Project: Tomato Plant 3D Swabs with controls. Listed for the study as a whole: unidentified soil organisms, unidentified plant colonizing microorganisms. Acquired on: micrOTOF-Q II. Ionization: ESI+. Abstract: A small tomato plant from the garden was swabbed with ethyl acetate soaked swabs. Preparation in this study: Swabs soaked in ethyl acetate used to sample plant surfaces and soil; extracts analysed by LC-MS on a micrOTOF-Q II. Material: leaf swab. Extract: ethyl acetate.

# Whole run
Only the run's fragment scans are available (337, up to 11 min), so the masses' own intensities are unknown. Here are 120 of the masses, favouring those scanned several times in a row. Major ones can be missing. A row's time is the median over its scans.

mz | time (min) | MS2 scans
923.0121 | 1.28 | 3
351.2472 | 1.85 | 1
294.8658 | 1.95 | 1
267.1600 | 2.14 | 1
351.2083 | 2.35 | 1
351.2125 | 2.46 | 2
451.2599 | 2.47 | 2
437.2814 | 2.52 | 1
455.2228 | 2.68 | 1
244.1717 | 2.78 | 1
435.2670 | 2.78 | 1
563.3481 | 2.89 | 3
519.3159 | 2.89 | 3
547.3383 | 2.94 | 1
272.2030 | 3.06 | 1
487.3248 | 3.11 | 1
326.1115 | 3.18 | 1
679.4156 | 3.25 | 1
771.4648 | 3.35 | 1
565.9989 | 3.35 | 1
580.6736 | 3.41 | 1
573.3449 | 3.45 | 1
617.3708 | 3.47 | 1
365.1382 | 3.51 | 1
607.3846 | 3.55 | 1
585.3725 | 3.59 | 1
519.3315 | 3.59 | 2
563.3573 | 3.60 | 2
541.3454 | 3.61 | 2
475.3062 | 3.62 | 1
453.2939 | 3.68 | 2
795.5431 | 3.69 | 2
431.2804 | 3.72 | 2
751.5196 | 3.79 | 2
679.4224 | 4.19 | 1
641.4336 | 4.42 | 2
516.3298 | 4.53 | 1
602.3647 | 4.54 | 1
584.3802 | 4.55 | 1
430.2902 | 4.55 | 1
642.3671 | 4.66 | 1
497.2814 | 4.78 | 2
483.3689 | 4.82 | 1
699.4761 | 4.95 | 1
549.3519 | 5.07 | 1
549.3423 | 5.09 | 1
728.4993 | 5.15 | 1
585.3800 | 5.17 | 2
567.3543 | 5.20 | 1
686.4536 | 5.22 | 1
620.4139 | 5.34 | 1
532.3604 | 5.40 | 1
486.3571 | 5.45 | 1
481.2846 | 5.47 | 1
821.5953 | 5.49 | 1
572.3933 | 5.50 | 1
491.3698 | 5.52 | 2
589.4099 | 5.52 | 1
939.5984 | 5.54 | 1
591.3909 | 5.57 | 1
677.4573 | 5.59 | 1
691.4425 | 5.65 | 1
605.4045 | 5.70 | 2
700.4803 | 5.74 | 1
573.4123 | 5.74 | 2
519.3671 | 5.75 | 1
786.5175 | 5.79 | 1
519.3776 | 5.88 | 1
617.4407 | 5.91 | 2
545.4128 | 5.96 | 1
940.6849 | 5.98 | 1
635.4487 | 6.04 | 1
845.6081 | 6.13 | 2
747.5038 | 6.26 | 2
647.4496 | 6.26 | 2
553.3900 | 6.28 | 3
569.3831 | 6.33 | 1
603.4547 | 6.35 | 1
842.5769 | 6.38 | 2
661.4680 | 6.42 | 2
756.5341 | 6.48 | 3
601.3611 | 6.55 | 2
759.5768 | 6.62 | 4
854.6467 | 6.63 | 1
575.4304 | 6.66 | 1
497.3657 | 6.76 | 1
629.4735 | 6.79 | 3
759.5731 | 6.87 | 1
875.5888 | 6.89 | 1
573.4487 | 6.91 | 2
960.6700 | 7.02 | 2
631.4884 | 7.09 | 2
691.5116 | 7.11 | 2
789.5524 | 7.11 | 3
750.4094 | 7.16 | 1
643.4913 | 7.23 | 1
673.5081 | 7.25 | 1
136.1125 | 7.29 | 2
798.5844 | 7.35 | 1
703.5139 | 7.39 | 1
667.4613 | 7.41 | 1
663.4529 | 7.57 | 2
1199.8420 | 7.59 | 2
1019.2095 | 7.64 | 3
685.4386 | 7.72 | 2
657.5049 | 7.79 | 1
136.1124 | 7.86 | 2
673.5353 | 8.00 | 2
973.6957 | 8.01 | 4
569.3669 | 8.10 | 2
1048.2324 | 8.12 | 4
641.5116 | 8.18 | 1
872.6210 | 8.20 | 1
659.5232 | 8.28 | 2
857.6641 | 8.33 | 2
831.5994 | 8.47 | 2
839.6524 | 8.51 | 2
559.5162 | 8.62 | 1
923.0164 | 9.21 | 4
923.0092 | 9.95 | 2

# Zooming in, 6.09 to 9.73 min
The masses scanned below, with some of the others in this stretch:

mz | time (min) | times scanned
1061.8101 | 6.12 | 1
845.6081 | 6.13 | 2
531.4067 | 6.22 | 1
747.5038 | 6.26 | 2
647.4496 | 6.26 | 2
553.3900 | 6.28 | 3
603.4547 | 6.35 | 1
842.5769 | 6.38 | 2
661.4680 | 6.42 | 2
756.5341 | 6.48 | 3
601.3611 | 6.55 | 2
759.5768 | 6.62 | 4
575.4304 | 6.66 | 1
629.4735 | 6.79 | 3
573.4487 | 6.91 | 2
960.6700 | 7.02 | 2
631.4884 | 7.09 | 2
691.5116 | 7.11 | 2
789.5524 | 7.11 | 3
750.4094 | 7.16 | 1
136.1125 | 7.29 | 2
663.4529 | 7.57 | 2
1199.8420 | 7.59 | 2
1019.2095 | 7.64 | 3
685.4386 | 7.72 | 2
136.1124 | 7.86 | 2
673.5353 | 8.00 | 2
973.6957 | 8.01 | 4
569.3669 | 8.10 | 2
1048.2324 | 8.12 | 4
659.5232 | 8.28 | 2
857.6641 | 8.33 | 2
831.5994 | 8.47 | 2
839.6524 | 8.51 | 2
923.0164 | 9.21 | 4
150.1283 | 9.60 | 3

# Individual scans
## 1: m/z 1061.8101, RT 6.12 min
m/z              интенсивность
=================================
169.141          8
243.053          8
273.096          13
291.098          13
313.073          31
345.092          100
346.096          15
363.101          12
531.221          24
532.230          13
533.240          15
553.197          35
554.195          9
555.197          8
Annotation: Ion formula probably C60H117O10S2+. Another ion of the same compound would help confirm this.

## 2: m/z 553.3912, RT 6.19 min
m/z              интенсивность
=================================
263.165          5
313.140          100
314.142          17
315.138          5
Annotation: Ion formula probably C30H58NaO5S+. A better scan would help confirm this. Some main peaks are unassigned, so the spectrum may be mixed.

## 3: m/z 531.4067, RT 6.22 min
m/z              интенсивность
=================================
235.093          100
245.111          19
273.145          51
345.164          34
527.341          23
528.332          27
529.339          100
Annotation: Ion formula probably C30H59O5S+. Another ion of the same compound would help confirm this. Some main peaks are unassigned, so the spectrum may be mixed.

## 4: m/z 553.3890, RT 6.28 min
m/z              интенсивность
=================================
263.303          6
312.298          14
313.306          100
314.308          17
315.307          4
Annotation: Ion formula probably C30H58NaO5S+. A better scan would help confirm this.

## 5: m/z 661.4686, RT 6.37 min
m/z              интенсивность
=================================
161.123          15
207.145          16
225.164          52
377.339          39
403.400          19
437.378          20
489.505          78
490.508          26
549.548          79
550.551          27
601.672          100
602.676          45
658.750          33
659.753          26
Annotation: Ion formula probably C37H66NaO8+. A better scan would help confirm this.

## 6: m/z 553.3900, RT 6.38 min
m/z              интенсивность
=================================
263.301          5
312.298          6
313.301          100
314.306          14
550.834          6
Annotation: Ion formula probably C30H58NaO5S+. A better scan would help confirm this.

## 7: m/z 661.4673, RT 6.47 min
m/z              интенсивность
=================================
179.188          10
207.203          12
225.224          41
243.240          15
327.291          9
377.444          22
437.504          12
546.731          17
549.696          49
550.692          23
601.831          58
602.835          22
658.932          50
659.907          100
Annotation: Ion formula probably C37H66NaO8+. A better scan would help confirm this.

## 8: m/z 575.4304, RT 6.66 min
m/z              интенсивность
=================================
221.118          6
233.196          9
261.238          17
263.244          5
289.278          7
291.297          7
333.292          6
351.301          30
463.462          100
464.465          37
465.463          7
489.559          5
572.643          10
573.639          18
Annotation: Ion formula probably C33H60NaO6+. A better scan would help confirm this.

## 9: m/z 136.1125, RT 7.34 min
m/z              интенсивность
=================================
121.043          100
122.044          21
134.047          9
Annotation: Ion formula probably C9H14N+.

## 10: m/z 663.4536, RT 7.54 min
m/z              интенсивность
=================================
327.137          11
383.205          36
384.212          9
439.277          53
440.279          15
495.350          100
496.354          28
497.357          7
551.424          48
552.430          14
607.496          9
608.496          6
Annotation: Ion formula probably C42H64O4P+. A better scan would help confirm this.

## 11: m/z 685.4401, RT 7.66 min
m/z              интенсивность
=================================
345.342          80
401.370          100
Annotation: The ion is C42H63NaO4P+. Another ion of the same compound would help confirm this.

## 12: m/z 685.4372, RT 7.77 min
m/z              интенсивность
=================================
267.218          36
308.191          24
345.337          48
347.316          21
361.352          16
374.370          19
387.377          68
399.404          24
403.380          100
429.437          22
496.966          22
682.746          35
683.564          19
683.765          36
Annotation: Ion formula probably C42H63NaO4P+. Another ion of the same compound would help confirm this.

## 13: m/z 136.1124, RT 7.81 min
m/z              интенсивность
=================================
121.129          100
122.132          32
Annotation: The ion is C9H14N+. A better scan would help confirm this.

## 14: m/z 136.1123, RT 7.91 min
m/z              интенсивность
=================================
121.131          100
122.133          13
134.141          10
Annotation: Ion formula probably C9H14N+. A better scan would help confirm this.

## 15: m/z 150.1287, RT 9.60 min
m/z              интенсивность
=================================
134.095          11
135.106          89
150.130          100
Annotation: Ion formula probably C10H16N+. Estimated probability 0.90.

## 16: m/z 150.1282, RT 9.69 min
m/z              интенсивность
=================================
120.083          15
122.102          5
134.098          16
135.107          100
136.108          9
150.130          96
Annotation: Ion formula probably C10H16N+. A better scan would help confirm this.

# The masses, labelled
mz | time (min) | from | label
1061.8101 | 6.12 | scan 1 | tentatively C60H117O10S2+
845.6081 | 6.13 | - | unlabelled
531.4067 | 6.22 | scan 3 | tentatively C30H59O5S+ (the spectrum may be mixed)
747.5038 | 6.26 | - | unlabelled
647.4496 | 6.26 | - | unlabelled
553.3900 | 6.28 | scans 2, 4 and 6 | tentatively C30H58NaO5S+ (the spectrum may be mixed)
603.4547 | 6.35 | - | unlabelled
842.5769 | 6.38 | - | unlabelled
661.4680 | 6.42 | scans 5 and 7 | tentatively C37H66NaO8+
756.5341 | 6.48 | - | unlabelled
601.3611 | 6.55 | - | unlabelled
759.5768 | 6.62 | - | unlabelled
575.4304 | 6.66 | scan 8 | tentatively C33H60NaO6+
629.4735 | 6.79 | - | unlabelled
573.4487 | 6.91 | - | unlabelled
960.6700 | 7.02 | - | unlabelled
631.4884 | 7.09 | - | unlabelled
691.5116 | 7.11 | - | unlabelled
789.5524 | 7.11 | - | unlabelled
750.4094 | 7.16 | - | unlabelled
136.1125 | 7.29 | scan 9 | tentatively C9H14N+
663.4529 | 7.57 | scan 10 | tentatively C42H64O4P+
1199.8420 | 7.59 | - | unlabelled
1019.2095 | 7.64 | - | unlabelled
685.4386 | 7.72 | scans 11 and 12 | probably C42H63NaO4P+
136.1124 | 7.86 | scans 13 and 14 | probably C9H14N+
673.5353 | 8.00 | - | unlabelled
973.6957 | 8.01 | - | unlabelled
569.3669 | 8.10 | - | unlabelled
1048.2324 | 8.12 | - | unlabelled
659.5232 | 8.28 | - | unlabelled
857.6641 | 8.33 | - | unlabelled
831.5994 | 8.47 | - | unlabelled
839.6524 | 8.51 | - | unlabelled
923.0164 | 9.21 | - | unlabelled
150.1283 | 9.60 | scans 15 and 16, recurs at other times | tentatively C10H16N+ (perhaps background, or a peak's tail)